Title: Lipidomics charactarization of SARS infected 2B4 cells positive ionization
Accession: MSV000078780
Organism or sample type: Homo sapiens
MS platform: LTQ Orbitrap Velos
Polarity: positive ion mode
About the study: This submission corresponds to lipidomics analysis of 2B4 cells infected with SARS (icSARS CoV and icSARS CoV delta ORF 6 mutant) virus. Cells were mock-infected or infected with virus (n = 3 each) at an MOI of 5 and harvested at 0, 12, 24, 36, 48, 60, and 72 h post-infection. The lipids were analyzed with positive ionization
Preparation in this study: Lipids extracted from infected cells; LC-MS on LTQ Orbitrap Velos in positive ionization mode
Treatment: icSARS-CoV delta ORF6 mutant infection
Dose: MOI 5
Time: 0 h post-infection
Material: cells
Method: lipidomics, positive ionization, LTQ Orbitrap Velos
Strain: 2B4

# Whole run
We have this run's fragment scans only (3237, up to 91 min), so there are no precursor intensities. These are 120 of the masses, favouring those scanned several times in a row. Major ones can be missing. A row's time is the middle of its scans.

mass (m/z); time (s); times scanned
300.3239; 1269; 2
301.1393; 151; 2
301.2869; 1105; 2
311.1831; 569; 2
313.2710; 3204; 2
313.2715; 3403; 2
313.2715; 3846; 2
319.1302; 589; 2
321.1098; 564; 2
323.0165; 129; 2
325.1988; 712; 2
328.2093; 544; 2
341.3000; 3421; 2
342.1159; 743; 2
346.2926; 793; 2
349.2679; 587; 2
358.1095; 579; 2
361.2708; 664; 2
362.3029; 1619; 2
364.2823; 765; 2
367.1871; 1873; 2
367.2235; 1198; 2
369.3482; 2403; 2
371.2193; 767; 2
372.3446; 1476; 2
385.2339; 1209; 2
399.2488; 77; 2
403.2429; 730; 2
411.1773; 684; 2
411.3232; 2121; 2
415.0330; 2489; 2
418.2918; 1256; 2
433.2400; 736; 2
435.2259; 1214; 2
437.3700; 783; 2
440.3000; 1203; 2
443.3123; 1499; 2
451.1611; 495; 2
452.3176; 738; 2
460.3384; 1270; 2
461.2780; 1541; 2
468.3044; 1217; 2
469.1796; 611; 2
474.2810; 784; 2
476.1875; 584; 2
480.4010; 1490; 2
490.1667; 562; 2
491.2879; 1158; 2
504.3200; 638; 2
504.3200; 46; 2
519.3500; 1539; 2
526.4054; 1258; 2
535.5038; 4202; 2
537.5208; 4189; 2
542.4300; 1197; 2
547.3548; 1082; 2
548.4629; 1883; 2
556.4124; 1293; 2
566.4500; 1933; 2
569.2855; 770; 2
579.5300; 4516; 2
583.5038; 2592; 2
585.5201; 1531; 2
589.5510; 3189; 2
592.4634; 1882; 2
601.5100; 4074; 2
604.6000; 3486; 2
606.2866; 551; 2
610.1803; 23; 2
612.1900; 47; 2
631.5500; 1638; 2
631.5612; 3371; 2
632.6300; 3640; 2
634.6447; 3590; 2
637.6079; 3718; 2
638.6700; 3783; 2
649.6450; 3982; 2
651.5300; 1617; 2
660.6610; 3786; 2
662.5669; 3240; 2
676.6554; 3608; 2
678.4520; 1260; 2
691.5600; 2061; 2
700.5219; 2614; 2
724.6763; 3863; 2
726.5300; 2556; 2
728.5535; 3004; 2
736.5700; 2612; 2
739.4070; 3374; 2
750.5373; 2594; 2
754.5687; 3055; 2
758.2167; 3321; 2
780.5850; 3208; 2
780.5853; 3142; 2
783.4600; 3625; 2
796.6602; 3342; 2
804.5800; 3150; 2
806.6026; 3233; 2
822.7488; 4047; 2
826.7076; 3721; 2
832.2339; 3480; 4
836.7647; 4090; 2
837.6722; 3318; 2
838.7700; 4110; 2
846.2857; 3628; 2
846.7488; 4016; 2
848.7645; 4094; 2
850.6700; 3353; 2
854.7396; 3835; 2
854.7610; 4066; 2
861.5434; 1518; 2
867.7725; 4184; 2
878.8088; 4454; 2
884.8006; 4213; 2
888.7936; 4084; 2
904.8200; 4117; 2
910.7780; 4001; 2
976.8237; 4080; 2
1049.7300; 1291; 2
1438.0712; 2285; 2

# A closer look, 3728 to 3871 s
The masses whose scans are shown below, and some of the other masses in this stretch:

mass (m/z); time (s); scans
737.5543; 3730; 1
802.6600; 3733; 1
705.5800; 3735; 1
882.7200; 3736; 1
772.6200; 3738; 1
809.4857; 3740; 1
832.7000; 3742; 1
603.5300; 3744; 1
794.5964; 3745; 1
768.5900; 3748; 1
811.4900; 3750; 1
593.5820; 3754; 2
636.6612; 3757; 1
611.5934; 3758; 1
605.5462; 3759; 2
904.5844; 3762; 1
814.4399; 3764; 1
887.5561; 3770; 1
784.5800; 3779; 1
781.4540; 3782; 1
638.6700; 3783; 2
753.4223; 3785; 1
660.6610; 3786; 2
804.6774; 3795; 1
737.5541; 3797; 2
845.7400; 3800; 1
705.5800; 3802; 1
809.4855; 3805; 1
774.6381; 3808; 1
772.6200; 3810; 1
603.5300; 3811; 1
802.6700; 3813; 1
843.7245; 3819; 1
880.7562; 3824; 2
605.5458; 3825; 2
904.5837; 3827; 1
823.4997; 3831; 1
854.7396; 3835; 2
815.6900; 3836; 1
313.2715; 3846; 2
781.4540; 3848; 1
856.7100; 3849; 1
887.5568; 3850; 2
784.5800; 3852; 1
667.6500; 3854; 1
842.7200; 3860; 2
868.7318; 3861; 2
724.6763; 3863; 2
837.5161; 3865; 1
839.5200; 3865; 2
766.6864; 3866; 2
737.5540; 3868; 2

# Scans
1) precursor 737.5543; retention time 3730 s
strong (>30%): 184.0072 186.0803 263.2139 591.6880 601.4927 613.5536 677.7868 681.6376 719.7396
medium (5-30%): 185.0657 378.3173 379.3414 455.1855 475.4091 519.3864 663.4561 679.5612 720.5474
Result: Ion formula probably C42H78N2O6P+. This scan alone may not settle the call.

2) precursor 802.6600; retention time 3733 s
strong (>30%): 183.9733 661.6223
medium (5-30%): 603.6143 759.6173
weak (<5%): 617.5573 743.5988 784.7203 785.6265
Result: Ion formula probably C46H93NO7P+. This scan alone may not settle the call. Some main peaks are unassigned, so the spectrum may be mixed.

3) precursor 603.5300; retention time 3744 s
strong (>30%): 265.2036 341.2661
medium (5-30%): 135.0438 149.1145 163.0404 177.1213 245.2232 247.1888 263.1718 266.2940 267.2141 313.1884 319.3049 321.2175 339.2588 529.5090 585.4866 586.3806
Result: Ion formula probably C39H71O4+.

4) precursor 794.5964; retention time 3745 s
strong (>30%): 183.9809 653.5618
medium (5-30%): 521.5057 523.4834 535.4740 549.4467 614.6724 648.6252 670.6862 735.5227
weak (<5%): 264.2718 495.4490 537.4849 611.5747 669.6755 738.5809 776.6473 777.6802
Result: Ion formula probably C46H85NO7P+. This scan alone may not settle the call.

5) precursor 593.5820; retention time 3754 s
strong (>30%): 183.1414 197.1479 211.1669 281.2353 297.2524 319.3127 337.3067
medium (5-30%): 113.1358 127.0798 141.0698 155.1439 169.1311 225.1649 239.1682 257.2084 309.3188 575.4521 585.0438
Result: Ion formula probably C39H77O3+. Some main peaks are unassigned, so the spectrum may be mixed.

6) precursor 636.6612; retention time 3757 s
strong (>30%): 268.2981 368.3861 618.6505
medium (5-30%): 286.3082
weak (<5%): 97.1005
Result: Tentatively N-[(2S,3R)-3-hydroxyoctadecan-2-yl]tetracosanamide, CCCCCCCCCCCCCCCCCCCCCCCC(=O)NC(C)C(O)CCCCCCCCCCCCCCC or a related isomer (C42H85NO2, [M+H]+).
Peaks: 268.2981: C18H38N+; 286.3082: C18H40NO+; 368.3861: C24H50NO+; 618.6505: C42H84NO+

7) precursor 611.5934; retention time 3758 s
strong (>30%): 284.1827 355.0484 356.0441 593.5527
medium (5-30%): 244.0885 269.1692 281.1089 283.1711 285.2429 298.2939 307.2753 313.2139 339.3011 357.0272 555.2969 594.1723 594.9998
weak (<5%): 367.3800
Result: Ion formula probably C39H79O4+. This scan alone may not settle the call. Some main peaks are unassigned, so the spectrum may be mixed.

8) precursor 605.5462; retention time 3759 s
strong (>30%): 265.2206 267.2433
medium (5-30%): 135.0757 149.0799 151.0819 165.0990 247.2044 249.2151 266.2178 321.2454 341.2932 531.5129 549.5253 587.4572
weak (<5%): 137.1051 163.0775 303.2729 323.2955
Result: Ion formula probably C39H73O4+.

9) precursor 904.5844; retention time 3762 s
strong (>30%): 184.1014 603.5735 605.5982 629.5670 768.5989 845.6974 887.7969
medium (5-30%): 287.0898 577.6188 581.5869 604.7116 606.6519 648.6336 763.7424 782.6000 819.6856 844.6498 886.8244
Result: Ion formula probably C47H87NO13P+.

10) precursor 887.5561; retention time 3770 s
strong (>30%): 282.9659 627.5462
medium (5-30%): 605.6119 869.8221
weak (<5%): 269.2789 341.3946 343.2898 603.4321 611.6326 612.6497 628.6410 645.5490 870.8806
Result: Likely formula C45H85O13P ([M+Na]+, ion C45H85NaO13P+). Class: Glycerophospholipids. This scan alone may not settle the call.

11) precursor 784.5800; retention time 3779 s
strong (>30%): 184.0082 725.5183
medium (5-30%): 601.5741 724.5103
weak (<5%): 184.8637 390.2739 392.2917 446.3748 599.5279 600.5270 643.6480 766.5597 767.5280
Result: Ion formula probably C44H83NO8P+. This scan alone may not settle the call.

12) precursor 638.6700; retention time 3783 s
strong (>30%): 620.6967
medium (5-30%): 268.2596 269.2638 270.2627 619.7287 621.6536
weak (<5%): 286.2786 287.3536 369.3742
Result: Reads as inorganic or metal-containing ion.

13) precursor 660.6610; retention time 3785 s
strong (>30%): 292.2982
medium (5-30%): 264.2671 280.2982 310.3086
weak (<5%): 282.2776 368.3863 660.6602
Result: The ion is C44H86NO2+.
Peaks: 264.2671: C18H34N+; 280.2982: C19H38N+; 292.2982: C20H38N+; 310.3086: C20H40NO+; 660.6602: C44H86NO2+ (precursor)

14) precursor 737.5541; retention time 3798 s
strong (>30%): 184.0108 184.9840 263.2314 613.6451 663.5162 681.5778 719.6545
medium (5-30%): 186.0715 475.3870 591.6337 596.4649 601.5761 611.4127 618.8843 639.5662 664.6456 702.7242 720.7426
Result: Ion formula probably C42H78N2O6P+. This scan alone may not settle the call.

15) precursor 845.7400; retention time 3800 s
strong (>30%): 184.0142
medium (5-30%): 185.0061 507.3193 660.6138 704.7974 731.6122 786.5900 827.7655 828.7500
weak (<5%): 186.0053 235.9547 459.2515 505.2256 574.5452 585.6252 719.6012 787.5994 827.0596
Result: A weak lead: SM 44:0;O2, C49H101N2O6P, [M+H]+.
Peaks: 184.0142: C7H7NO3P+

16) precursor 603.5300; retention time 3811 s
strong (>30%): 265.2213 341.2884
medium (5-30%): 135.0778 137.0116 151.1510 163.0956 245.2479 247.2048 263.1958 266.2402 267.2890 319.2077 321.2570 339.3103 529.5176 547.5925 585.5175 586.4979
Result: Ion formula probably C39H71O4+.

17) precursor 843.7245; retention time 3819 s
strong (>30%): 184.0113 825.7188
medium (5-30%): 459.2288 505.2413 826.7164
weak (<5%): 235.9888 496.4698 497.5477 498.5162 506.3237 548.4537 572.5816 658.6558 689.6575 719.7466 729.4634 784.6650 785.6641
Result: A weak lead: SM 44:1;O2, C49H99N2O6P, [M+H]+. This scan alone may not settle the call.
Peaks: 496.4698: C31H62NO3+; 825.7188: C49H98N2O5P+

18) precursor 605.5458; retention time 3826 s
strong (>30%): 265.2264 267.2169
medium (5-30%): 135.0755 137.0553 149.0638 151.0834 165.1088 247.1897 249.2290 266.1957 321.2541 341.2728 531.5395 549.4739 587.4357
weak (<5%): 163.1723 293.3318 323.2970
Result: The ion is C39H73O4+. This scan alone may not settle the call.

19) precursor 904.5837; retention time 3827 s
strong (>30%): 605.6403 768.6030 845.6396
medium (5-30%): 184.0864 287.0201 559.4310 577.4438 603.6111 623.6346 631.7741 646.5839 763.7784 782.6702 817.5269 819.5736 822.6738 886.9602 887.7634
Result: Ion formula probably C47H87NO13P+.

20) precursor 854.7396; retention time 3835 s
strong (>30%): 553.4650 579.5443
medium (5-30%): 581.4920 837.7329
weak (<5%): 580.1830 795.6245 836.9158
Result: The ion is C51H100NO8+. This scan alone may not settle the call.

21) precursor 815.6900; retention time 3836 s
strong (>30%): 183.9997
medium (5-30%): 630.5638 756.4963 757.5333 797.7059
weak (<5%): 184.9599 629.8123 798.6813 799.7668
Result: Probably SM 42:1;O2, C47H95N2O6P, as [M+H]+.
Peaks: 183.9997: C3H7NO6P+

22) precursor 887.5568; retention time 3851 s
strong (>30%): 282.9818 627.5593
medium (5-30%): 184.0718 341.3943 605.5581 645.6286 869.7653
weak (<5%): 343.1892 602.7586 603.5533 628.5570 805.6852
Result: Probably PI 38:4, C47H83O13P, as [M+H]+. This scan alone may not settle the call.
Peaks: 605.5581: C36H78O4P+

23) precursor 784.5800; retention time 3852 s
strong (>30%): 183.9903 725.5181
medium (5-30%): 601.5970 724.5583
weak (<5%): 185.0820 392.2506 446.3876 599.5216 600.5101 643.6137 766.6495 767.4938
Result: Ion formula probably C44H83NO8P+.
Peaks: 183.9903: C7H5O4P+•; 724.5583: C42H79NO6P+

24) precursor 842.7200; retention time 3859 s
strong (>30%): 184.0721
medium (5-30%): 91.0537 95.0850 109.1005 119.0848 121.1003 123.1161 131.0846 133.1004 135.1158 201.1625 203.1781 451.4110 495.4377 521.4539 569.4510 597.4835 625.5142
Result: [M+NH4]+ of TG 50:5, C53H92O6 (rule-based lipid annotation). Only the total of carbons and double bonds is known.
Peaks: 91.0537: C7H7+; 95.0850: C7H11+; 109.1005: C8H13+; 119.0848: C9H11+; 121.1003: C9H13+; 123.1161: C9H15+; 131.0846: C10H11+; 133.1004: C10H13+; 135.1158: C10H15+; 201.1625: C15H21+; 203.1781: C15H23+; 451.4110: C29H55O3+; 495.4377: C31H59O4+; 521.4539: C33H61O4+; 569.4510: C37H61O4+; 597.4835: C39H65O4+; 625.5142: C41H69O4+

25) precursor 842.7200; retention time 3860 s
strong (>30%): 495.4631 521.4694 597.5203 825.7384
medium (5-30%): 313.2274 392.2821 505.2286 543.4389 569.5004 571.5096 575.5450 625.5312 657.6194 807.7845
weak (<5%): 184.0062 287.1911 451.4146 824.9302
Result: The ion is C53H96NO6+. This scan alone may not settle the call.

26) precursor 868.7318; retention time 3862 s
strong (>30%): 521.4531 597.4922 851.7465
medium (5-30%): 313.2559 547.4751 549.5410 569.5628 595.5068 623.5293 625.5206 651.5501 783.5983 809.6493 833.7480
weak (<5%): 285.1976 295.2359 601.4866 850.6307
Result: The ion is C55H98NO6+.

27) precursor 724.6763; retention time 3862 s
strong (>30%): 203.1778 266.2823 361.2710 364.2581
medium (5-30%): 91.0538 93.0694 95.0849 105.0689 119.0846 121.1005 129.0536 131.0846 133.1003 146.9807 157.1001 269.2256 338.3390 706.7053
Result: Ion formula probably C45H90NO5+. This scan alone may not settle the call.
Peaks: 91.0538: C7H7+; 93.0694: C7H9+; 95.0849: C7H11+; 105.0689: C8H9+; 119.0846: C9H11+; 121.1005: C9H13+; 129.0536: C6H9O3+; 131.0846: C10H11+; 133.1003: C10H13+; 157.1001: C12H13+; 203.1778: C15H23+; 266.2823: C18H36N+; 269.2256: C20H29+; 338.3390: C22H44NO+; 361.2710: C23H37O3+

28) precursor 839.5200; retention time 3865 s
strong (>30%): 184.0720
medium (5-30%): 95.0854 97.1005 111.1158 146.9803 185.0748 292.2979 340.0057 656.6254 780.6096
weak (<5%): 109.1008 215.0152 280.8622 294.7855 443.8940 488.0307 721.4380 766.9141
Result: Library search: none. No formula scored well. Fragments with one fitting formula: 111.1158 C8H15+, 97.1005 C7H13+, 95.0854 C7H11+.

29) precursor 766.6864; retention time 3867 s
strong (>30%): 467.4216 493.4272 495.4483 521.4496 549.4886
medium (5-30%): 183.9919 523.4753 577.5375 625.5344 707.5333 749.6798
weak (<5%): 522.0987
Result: The ion is C47H92NO6+.

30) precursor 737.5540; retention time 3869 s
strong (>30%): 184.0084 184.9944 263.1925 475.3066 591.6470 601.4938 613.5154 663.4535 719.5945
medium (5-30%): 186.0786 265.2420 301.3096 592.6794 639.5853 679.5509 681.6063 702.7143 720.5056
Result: Ion formula probably C42H78N2O6P+. This scan alone may not settle the call.

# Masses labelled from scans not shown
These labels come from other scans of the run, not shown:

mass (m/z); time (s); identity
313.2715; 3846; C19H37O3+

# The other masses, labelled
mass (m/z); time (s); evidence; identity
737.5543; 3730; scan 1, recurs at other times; tentatively C42H78N2O6P+ (perhaps background, or a peak's tail)
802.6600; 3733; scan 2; tentatively C46H93NO7P+ (the spectrum may be mixed)
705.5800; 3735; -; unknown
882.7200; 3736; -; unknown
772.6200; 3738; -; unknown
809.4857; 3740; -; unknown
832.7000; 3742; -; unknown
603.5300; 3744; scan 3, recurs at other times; tentatively C39H71O4+ (perhaps background, or a peak's tail)
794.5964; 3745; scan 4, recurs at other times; tentatively C46H85NO7P+ (perhaps background, or a peak's tail)
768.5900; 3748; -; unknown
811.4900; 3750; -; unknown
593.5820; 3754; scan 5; tentatively C39H77O3+ (the spectrum may be mixed)
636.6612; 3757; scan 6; tentatively N-[(2S,3R)-3-hydroxyoctadecan-2-yl]tetracosanamide or an isomer, C42H85NO2 [M+H]+
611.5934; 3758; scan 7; tentatively C39H79O4+ (the spectrum may be mixed)
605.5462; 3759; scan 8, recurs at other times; tentatively C39H73O4+ (perhaps background, or a peak's tail)
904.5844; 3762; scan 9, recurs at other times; tentatively C47H87NO13P+ (perhaps background, or a peak's tail)
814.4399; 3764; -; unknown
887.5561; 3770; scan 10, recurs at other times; probably C45H85O13P [M+Na]+ (perhaps background, or a peak's tail)
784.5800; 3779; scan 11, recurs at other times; tentatively C44H83NO8P+ (perhaps background, or a peak's tail)
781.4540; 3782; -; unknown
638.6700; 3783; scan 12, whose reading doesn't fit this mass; unknown
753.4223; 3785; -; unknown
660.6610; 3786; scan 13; C44H86NO2+
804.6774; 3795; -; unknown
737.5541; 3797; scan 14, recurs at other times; tentatively C42H78N2O6P+ (perhaps background, or a peak's tail)
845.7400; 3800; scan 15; tentatively SM 44:0;O2, C49H101N2O6P [M+H]+
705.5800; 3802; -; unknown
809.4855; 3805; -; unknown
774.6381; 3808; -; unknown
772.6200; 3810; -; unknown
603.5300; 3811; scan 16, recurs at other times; tentatively C39H71O4+ (perhaps background, or a peak's tail)
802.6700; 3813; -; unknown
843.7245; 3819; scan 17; tentatively SM 44:1;O2, C49H99N2O6P [M+H]+
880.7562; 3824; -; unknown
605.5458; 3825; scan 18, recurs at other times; probably C39H73O4+ (perhaps background, or a peak's tail)
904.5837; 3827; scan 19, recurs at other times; tentatively C47H87NO13P+ (perhaps background, or a peak's tail)
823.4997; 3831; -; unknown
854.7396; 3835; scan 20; probably C51H100NO8+
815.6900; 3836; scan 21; likely SM 42:1;O2, C47H95N2O6P [M+H]+
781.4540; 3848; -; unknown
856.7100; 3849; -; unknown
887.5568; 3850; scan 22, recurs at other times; likely PI 38:4, C47H83O13P [M+H]+ (perhaps background, or a peak's tail)
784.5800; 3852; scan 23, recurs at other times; tentatively C44H83NO8P+ (perhaps background, or a peak's tail)
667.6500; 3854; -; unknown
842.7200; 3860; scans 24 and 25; TG 50:5, C53H92O6 [M+NH4]+
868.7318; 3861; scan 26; probably C55H98NO6+
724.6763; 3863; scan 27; tentatively C45H90NO5+
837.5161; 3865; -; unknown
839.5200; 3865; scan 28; unknown
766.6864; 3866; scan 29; probably C47H92NO6+
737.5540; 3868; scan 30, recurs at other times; tentatively C42H78N2O6P+ (perhaps background, or a peak's tail)